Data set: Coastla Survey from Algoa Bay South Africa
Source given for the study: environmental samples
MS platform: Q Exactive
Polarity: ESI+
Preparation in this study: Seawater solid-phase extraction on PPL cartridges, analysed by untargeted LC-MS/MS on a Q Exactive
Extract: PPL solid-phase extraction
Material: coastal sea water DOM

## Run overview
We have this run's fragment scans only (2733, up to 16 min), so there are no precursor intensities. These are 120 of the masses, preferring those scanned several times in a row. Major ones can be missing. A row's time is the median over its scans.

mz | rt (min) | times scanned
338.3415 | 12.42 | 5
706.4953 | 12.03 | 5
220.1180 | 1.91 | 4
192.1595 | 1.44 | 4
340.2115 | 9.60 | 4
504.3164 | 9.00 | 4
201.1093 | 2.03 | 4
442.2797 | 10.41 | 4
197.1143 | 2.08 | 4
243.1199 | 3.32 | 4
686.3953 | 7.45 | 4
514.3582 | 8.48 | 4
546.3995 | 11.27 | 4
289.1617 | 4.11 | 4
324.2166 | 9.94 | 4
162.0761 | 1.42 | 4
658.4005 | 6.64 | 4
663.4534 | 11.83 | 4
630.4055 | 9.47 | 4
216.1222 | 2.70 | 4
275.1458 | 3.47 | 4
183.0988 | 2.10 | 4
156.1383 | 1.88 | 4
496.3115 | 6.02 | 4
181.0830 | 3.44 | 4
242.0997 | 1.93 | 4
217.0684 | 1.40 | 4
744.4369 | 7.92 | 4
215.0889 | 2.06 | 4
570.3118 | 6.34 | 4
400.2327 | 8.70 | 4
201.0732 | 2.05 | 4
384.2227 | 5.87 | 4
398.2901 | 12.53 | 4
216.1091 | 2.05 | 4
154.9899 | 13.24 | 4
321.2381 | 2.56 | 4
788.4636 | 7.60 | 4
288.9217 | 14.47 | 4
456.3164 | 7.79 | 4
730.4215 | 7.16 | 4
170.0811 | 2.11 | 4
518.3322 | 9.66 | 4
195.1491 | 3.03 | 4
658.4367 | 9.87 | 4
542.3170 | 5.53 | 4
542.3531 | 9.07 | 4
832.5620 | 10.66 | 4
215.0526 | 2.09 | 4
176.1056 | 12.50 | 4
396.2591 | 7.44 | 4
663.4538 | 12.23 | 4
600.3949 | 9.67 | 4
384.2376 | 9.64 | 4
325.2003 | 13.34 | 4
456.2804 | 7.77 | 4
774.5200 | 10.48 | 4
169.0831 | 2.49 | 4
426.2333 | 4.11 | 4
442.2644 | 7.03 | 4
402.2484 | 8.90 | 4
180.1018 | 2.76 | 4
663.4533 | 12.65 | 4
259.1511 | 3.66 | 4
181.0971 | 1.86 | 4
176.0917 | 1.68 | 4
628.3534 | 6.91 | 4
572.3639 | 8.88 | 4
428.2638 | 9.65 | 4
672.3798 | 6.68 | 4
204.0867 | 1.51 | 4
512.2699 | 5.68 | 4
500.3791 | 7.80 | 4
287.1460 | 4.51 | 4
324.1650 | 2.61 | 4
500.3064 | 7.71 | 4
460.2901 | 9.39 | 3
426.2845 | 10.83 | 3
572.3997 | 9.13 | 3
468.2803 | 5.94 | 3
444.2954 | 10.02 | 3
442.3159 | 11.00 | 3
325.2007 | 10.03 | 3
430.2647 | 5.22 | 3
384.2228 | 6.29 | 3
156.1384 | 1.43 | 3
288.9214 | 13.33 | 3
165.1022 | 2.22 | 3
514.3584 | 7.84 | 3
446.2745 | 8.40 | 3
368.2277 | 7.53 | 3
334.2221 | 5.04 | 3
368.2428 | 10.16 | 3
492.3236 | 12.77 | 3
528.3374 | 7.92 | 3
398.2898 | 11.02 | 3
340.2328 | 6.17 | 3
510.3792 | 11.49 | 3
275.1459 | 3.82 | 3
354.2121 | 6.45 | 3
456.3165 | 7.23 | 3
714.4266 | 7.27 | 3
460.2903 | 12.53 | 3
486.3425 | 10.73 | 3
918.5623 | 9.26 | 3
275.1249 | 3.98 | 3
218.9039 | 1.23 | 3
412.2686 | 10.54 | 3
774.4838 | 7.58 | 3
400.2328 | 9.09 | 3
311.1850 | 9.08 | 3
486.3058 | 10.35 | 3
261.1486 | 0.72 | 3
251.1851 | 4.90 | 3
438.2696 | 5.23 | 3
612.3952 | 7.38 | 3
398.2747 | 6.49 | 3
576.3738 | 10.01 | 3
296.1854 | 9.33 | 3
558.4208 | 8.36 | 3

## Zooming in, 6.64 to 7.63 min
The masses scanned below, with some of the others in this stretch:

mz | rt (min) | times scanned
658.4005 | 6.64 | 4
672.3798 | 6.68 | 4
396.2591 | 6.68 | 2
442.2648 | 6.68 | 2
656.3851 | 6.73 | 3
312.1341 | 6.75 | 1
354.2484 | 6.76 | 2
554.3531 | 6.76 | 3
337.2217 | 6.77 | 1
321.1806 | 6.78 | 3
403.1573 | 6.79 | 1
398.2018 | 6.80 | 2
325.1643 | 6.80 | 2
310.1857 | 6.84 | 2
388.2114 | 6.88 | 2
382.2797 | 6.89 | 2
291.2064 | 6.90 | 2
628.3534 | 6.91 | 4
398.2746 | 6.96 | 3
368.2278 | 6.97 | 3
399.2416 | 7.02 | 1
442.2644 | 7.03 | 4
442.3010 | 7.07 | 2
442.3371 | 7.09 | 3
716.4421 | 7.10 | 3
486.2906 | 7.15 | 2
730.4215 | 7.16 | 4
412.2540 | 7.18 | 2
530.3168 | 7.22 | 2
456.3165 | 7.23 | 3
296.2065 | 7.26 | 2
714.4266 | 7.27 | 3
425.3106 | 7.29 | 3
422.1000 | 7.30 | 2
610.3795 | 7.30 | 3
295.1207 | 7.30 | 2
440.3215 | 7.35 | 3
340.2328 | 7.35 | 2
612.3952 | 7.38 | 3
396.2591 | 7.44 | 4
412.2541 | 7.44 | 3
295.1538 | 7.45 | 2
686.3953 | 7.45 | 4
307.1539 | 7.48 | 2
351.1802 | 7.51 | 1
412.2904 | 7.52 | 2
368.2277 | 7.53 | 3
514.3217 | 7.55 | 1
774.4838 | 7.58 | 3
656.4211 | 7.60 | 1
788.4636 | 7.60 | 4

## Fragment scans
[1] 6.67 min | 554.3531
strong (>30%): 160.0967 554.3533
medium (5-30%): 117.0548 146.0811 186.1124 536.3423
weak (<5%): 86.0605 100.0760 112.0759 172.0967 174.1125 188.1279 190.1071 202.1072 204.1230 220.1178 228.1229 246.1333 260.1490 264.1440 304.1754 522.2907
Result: Ion C26H52NO11+, likely [M+H]+ of C26H51NO11; structure open. Estimated probability 0.87.
Assigned peaks:
m/z 86.0605 C4H8NO+
m/z 117.0548 C5H9O3+
m/z 146.0811 C6H12NO3+
m/z 160.0967 C7H14NO3+
m/z 172.0967 C8H14NO3+
m/z 186.1124 C9H16NO3+
m/z 202.1072 C9H16NO4+
m/z 204.1230 C9H18NO4+
m/z 220.1178 C9H18NO5+
m/z 536.3423 C26H50NO10+ (H2O lost)
m/z 554.3533 C26H52NO11+ (precursor)

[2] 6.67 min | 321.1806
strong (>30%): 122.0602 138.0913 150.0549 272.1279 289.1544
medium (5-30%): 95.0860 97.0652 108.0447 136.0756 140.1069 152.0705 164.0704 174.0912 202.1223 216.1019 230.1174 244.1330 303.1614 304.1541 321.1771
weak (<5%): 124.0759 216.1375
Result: Ion C17H25N2O4+, likely [M+H]+ of C17H24N2O4; structure open. Estimated probability 0.81.
Assigned peaks:
m/z 95.0860 C7H11+
m/z 97.0652 C6H9O+
m/z 108.0447 C6H6NO+
m/z 122.0602 C7H8NO+
m/z 124.0759 C7H10NO+
m/z 136.0756 C8H10NO+
m/z 138.0913 C8H12NO+
m/z 140.1069 C8H14NO+
m/z 150.0549 C8H8NO2+
m/z 152.0705 C8H10NO2+
m/z 164.0704 C9H10NO2+
m/z 174.0912 C11H12NO+
m/z 202.1223 C13H16NO+
m/z 216.1019 C13H14NO2+
m/z 216.1375 C14H18NO+
m/z 230.1174 C14H16NO2+ (C3H9NO2 lost)
m/z 244.1330 C15H18NO2+ (C2H7NO2 lost)
m/z 272.1279 C16H18NO3+
m/z 289.1544 C16H21N2O3+ (CH4O lost)
m/z 304.1541 C17H22NO4+ (NH3 lost)

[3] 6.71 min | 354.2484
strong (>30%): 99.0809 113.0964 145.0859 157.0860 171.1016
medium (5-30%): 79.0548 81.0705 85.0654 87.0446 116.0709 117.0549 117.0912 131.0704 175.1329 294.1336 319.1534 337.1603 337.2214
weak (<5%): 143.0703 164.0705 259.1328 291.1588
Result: Ion C16H36NO7+, likely [M+NH4]+ of C16H32O7; structure open. Estimated probability 0.87.
Assigned peaks:
m/z 79.0548 C6H7+
m/z 81.0705 C6H9+
m/z 85.0654 C5H9O+
m/z 87.0446 C4H7O2+
m/z 99.0809 C6H11O+
m/z 113.0964 C7H13O+
m/z 117.0549 C5H9O3+
m/z 117.0912 C6H13O2+
m/z 131.0704 C6H11O3+
m/z 143.0703 C7H11O3+
m/z 145.0859 C7H13O3+
m/z 157.0860 C8H13O3+
m/z 164.0705 C9H10NO2+
m/z 171.1016 C9H15O3+
m/z 175.1329 C9H19O3+
m/z 337.2214 C16H33O7+ (NH3 lost)

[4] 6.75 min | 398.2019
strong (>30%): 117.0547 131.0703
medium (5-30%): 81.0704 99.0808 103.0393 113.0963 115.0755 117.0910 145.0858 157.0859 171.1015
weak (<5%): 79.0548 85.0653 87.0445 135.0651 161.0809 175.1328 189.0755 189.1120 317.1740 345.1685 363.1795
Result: Formula candidates: C16H32NO10+ 0.87. The first would be C16H28O10 as [M+NH4]+. Assuming C16H32NO10+: peaks explained: 171.1015 C9H15O3+, 157.0859 C8H13O3+, 145.0858 C7H13O3+, 131.0703 C6H11O3+, 117.0910 C6H13O2+, 117.0547 C5H9O3+, 115.0755 C6H11O2+, 113.0963 C7H13O+, 103.0393 C4H7O3+, 99.0808 C6H11O+, 81.0704 C6H9+. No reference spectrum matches.

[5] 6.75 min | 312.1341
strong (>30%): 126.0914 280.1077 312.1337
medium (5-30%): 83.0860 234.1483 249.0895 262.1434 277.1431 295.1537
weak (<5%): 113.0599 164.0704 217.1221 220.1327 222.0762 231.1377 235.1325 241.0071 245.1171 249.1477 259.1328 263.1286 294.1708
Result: Ion C17H18N3O3+, likely [M+H]+ of C17H17N3O3; structure open. Estimated probability 0.84.
Assigned peaks:
m/z 83.0860 C6H11+
m/z 126.0914 C7H12NO+
m/z 164.0704 C9H10NO2+
m/z 280.1077 C16H14N3O2+ (CH4O lost)
m/z 312.1337 C17H18N3O3+ (precursor)

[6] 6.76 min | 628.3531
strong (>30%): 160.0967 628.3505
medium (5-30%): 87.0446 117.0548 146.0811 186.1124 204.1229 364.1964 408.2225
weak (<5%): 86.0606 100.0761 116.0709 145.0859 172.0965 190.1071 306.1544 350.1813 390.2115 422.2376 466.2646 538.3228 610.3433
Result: Formula candidates: C28H54NO14+ 0.86. Assuming C28H54NO14+: assigned ions: 466.2646 C21H40NO10+, 408.2225 C18H34NO9+, 364.1964 C16H30NO8+, 204.1229 C9H18NO4+, 186.1124 C9H16NO3+, 172.0965 C8H14NO3+, 160.0967 C7H14NO3+, 146.0811 C6H12NO3+, 145.0859 C7H13O3+, 117.0548 C5H9O3+, 87.0446 C4H7O2+, 86.0606 C4H8NO+. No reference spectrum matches.

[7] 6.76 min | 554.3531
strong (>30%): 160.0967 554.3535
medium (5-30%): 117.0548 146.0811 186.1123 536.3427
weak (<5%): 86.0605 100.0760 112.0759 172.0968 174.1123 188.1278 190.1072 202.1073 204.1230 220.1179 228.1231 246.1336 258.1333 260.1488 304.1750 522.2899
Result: Ion C26H52NO11+, likely [M+H]+ of C26H51NO11; structure open. Estimated probability 0.87.
Assigned peaks:
m/z 86.0605 C4H8NO+
m/z 117.0548 C5H9O3+
m/z 146.0811 C6H12NO3+
m/z 160.0967 C7H14NO3+
m/z 172.0968 C8H14NO3+
m/z 186.1123 C9H16NO3+
m/z 202.1073 C9H16NO4+
m/z 204.1230 C9H18NO4+
m/z 220.1179 C9H18NO5+
m/z 536.3427 C26H50NO10+ (H2O lost)
m/z 554.3535 C26H52NO11+ (precursor)

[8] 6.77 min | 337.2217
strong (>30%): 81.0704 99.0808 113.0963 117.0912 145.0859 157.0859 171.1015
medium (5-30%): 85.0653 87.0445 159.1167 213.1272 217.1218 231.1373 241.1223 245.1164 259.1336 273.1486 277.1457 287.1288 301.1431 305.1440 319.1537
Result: Comes out with scan 3, and together they fit one molecule, C16H32O7, as [M+NH4]+ there and [M+H]+ here. The ion is then C16H33O7+.
Assigned peaks:
m/z 81.0704 C6H9+
m/z 85.0653 C5H9O+
m/z 87.0445 C4H7O2+
m/z 99.0808 C6H11O+
m/z 113.0963 C7H13O+
m/z 117.0912 C6H13O2+
m/z 145.0859 C7H13O3+
m/z 157.0859 C8H13O3+
m/z 159.1167 C12H15+
m/z 171.1015 C9H15O3+

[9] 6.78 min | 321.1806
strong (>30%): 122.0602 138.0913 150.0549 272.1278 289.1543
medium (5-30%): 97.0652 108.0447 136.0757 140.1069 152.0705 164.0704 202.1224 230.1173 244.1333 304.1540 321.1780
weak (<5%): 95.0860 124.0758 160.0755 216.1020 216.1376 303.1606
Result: Ion C17H25N2O4+, likely [M+H]+ of C17H24N2O4; structure open. Estimated probability 0.81.
Assigned peaks:
m/z 95.0860 C7H11+
m/z 97.0652 C6H9O+
m/z 108.0447 C6H6NO+
m/z 122.0602 C7H8NO+
m/z 136.0757 C8H10NO+
m/z 138.0913 C8H12NO+
m/z 140.1069 C8H14NO+
m/z 150.0549 C8H8NO2+
m/z 152.0705 C8H10NO2+
m/z 164.0704 C9H10NO2+
m/z 202.1224 C13H16NO+
m/z 230.1173 C14H16NO2+ (C3H9NO2 lost)
m/z 244.1333 C15H18NO2+ (C2H7NO2 lost)
m/z 272.1278 C16H18NO3+
m/z 289.1543 C16H21N2O3+ (CH4O lost)
m/z 304.1540 C17H22NO4+ (NH3 lost)
m/z 321.1780 C17H25N2O4+ (precursor)

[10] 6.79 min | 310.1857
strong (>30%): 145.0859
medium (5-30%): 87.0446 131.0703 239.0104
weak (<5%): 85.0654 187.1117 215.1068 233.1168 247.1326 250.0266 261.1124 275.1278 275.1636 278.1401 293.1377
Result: Ion C13H28NO7+, likely [M+NH4]+ of C13H24O7; structure open. Estimated probability 0.98.
Assigned peaks:
m/z 87.0446 C4H7O2+
m/z 131.0703 C6H11O3+
m/z 145.0859 C7H13O3+

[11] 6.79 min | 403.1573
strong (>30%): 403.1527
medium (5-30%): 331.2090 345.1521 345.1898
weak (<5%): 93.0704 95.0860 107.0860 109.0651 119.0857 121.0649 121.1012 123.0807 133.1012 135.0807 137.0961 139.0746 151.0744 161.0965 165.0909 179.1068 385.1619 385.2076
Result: Fragments with one fitting formula: 137.0961 C9H13O+, 135.0807 C9H11O+, 133.1012 C10H13+, 123.0807 C8H11O+, 121.1012 C9H13+, 121.0649 C8H9O+, 119.0857 C9H11+, 109.0651 C7H9O+, 107.0860 C8H11+, 95.0860 C7H11+, 93.0704 C7H9+. No formula scored well. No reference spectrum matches.

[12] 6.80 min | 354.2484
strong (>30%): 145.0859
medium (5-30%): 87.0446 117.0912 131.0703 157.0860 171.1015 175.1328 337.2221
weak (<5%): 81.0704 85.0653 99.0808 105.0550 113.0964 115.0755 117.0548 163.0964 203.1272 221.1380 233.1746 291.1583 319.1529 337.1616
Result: Ion C16H36NO7+, likely [M+NH4]+ of C16H32O7; structure open. Estimated probability 0.85.
Assigned peaks:
m/z 87.0446 C4H7O2+
m/z 99.0808 C6H11O+
m/z 113.0964 C7H13O+
m/z 117.0912 C6H13O2+
m/z 131.0703 C6H11O3+
m/z 145.0859 C7H13O3+
m/z 157.0860 C8H13O3+
m/z 171.1015 C9H15O3+
m/z 175.1328 C9H19O3+
m/z 337.2221 C16H33O7+ (NH3 lost)

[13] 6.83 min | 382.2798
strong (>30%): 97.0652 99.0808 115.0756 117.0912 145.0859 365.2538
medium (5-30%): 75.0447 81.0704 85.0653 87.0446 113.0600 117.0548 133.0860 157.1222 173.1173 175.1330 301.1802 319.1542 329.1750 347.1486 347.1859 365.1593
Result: Ion C18H40NO7+, likely [M+NH4]+ of C18H36O7; structure open. Estimated probability 0.97.
Assigned peaks:
m/z 75.0447 C3H7O2+
m/z 81.0704 C6H9+
m/z 85.0653 C5H9O+
m/z 87.0446 C4H7O2+
m/z 97.0652 C6H9O+
m/z 99.0808 C6H11O+
m/z 113.0600 C6H9O2+
m/z 115.0756 C6H11O2+
m/z 117.0548 C5H9O3+
m/z 117.0912 C6H13O2+
m/z 133.0860 C6H13O3+
m/z 145.0859 C7H13O3+
m/z 157.1222 C9H17O2+
m/z 173.1173 C9H17O3+
m/z 175.1330 C9H19O3+
m/z 365.2538 C18H37O7+ (NH3 lost)

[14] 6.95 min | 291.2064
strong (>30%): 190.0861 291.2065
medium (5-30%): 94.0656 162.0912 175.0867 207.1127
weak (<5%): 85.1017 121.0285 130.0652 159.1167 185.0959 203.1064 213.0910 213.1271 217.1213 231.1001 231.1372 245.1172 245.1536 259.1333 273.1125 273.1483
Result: Ion C17H27N2O2+, likely [M+H]+ of C17H26N2O2; structure open. Estimated probability 0.86.
Assigned peaks:
m/z 85.1017 C6H13+
m/z 94.0656 C6H8N+
m/z 121.0285 C7H5O2+
m/z 130.0652 C9H8N+
m/z 159.1167 C12H15+
m/z 162.0912 C10H12NO+
m/z 175.0867 C10H11N2O+
m/z 190.0861 C11H12NO2+
m/z 203.1064 C13H15O2+ (C4H12N2 lost)
m/z 207.1127 C11H15N2O2+ (C6H12 lost)
m/z 213.1271 C15H17O+
m/z 231.1372 C15H19O2+ (C2H8N2 lost)
m/z 245.1536 C16H21O2+ (CH6N2 lost)
m/z 291.2065 C17H27N2O2+ (precursor)

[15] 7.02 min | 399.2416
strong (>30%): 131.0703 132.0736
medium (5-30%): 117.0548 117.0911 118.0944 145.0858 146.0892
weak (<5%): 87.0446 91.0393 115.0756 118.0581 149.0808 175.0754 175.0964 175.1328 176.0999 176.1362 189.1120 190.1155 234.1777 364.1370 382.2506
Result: Ion C17H36NO9+, likely [M+NH4]+ of C17H32O9; structure open. What was isolated is the M+1 isotope of that ion. Estimated probability 0.88.

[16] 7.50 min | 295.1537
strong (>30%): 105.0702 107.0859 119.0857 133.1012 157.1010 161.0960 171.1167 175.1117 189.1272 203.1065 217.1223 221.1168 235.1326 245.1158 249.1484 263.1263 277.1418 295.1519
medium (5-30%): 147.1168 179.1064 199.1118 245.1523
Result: Ion C16H23O5+, likely [M+H]+ of C16H22O5; structure open. Estimated probability 0.83.
Assigned peaks:
m/z 105.0702 C8H9+
m/z 107.0859 C8H11+
m/z 119.0857 C9H11+
m/z 133.1012 C10H13+
m/z 147.1168 C11H15+
m/z 157.1010 C12H13+
m/z 161.0960 C11H13O+
m/z 171.1167 C13H15+
m/z 175.1117 C12H15O+
m/z 179.1064 C11H15O2+
m/z 189.1272 C13H17O+
m/z 199.1118 C14H15O+
m/z 203.1065 C13H15O2+ (C3H8O3 lost)
m/z 217.1223 C14H17O2+ (C2H6O3 lost)
m/z 221.1168 C13H17O3+ (C3H6O2 lost)
m/z 235.1326 C14H19O3+ (C2H4O2 lost)
m/z 249.1484 C15H21O3+ (CH2O2 lost)
m/z 295.1519 C16H23O5+ (precursor)

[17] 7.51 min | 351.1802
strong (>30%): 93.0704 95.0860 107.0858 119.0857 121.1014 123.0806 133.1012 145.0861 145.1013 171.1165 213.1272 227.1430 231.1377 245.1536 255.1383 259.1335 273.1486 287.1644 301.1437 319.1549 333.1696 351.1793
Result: Ion C19H27O6+, likely [M+H]+ of C19H26O6; structure open. Estimated probability 0.88.
Assigned peaks:
m/z 93.0704 C7H9+
m/z 95.0860 C7H11+
m/z 107.0858 C8H11+
m/z 119.0857 C9H11+
m/z 121.1014 C9H13+
m/z 123.0806 C8H11O+
m/z 133.1012 C10H13+
m/z 145.0861 C7H13O3+
m/z 145.1013 C11H13+
m/z 171.1165 C13H15+
m/z 213.1272 C15H17O+
m/z 227.1430 C16H19O+
m/z 231.1377 C15H19O2+
m/z 245.1536 C16H21O2+
m/z 255.1383 C17H19O2+
m/z 259.1335 C16H19O3+ (C3H8O3 lost)
m/z 273.1486 C17H21O3+ (C2H6O3 lost)
m/z 287.1644 C18H23O3+ (CH2O2 + H2O lost)
m/z 301.1437 C18H21O4+
m/z 319.1549 C18H23O5+ (CH4O lost)
m/z 333.1696 C19H25O5+ (H2O lost)
m/z 351.1793 C19H27O6+ (precursor)

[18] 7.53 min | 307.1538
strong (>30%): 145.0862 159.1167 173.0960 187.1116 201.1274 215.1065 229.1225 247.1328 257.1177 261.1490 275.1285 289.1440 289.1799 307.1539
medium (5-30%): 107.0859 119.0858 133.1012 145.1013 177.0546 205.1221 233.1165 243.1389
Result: Composition C17H23O5+; not identified further. Estimated probability 1.00.
Assigned peaks:
m/z 107.0859 C8H11+
m/z 119.0858 C9H11+
m/z 133.1012 C10H13+
m/z 145.0862 C7H13O3+
m/z 145.1013 C11H13+
m/z 159.1167 C12H15+
m/z 173.0960 C12H13O+
m/z 177.0546 C10H9O3+
m/z 187.1116 C13H15O+
m/z 201.1274 C14H17O+
m/z 205.1221 C13H17O2+
m/z 215.1065 C14H15O2+ (C3H8O3 lost)
m/z 229.1225 C15H17O2+ (C2H6O3 lost)
m/z 233.1165 C14H17O3+ (C3H6O2 lost)
m/z 243.1389 C16H19O2+ (CH2O2 + H2O lost)
m/z 247.1328 C15H19O3+ (C2H4O2 lost)
m/z 257.1177 C16H17O3+
m/z 261.1490 C16H21O3+ (CH2O2 lost)
m/z 275.1285 C16H19O4+ (CH4O lost)
m/z 289.1440 C17H21O4+ (H2O lost)
m/z 307.1539 C17H23O5+ (precursor)

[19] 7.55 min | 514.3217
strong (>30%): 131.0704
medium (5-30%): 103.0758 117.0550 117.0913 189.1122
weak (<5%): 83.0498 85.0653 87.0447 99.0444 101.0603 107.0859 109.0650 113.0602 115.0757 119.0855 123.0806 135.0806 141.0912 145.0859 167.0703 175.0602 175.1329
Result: Ion C23H48NO11+, likely [M+NH4]+ of C23H44O11; structure open. Estimated probability 0.83.
Assigned peaks:
m/z 103.0758 C5H11O2+
m/z 115.0757 C6H11O2+
m/z 117.0550 C5H9O3+
m/z 117.0913 C6H13O2+
m/z 131.0704 C6H11O3+
m/z 145.0859 C7H13O3+
m/z 175.1329 C9H19O3+
m/z 189.1122 C9H17O4+

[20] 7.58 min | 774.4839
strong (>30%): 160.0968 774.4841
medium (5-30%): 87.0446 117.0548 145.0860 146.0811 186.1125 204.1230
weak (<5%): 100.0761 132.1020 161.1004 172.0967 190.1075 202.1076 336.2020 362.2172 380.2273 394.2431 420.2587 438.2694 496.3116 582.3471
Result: Fragments with one fitting formula: 160.0968 C7H14NO3+, 146.0811 C6H12NO3+, 145.0860 C7H13O3+, 117.0548 C5H9O3+. No formula scored well. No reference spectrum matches.

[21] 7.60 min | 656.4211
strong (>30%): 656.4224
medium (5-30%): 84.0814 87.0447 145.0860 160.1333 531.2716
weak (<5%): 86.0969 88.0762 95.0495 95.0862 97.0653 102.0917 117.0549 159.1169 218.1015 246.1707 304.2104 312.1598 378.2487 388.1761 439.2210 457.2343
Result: Fragments with one fitting formula: 160.1333 C8H18NO2+, 159.1169 C12H15+, 145.0860 C7H13O3+, 117.0549 C5H9O3+, 102.0917 C5H12NO+, 97.0653 C6H9O+, 95.0495 C6H7O+, 88.0762 C4H10NO+. No formula scored well. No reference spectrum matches.

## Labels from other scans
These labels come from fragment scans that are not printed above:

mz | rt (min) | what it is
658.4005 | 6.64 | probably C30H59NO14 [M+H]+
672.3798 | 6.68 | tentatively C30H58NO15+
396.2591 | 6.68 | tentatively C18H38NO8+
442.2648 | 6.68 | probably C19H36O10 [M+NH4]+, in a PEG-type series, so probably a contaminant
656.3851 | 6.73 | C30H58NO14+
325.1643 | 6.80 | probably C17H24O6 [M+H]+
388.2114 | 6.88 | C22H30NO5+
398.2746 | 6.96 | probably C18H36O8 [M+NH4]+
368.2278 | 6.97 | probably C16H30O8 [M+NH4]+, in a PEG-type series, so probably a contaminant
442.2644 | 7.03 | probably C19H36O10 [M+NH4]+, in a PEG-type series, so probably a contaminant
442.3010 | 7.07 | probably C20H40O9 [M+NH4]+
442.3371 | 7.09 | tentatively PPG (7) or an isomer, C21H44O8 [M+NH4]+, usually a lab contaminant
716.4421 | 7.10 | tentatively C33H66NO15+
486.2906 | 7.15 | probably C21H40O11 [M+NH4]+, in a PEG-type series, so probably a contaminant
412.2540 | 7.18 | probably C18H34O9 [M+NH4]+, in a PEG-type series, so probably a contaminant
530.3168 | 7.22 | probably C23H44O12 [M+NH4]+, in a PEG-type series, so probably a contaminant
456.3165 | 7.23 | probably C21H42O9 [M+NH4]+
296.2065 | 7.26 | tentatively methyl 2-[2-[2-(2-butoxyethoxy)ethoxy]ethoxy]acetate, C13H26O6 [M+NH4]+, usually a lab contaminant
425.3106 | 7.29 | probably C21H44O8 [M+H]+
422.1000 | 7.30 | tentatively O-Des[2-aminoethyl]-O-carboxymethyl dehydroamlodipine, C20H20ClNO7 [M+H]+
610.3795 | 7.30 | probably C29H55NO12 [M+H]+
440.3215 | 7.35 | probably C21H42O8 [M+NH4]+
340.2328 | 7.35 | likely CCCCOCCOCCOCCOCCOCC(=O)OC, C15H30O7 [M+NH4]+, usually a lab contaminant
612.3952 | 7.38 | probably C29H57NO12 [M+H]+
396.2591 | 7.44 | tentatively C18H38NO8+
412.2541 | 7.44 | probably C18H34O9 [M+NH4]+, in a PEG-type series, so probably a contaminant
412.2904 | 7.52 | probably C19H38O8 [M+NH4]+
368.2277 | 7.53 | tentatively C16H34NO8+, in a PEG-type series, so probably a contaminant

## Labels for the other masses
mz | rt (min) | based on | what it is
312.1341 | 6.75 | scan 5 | probably C17H17N3O3 [M+H]+
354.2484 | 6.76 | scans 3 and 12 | probably C16H32O7 [M+NH4]+
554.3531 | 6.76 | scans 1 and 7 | probably C26H51NO11 [M+H]+
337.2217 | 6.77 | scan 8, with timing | probably [M+H]+ of the molecule that gives 354.2484 (C16H32O7)
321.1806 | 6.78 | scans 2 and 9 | probably C17H24N2O4 [M+H]+
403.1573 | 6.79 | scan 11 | unknown
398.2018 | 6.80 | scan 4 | unknown
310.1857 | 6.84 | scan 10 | probably C13H24O7 [M+NH4]+
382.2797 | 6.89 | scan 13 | probably C18H36O7 [M+NH4]+
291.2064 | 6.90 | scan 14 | probably C17H26N2O2 [M+H]+
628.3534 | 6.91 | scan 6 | unknown
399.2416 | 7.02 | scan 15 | perhaps an isotope peak of C17H36NO9+
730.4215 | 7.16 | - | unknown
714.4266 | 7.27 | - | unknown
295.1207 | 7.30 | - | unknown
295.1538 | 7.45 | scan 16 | probably C16H22O5 [M+H]+
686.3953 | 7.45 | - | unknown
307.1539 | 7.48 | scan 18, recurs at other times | C17H23O5+ (perhaps background, or a peak's tail)
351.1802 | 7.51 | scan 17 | probably C19H26O6 [M+H]+
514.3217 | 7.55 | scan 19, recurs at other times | probably C23H44O11 [M+NH4]+ (perhaps background, or a peak's tail)
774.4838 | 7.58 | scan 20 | unknown
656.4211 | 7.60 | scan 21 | unknown
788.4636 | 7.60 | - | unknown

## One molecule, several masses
- At 6.76 min, 2 masses probably come from one molecule, C16H32O7: 354.2484 [M+NH4]+ and 337.2217 [M+H]+.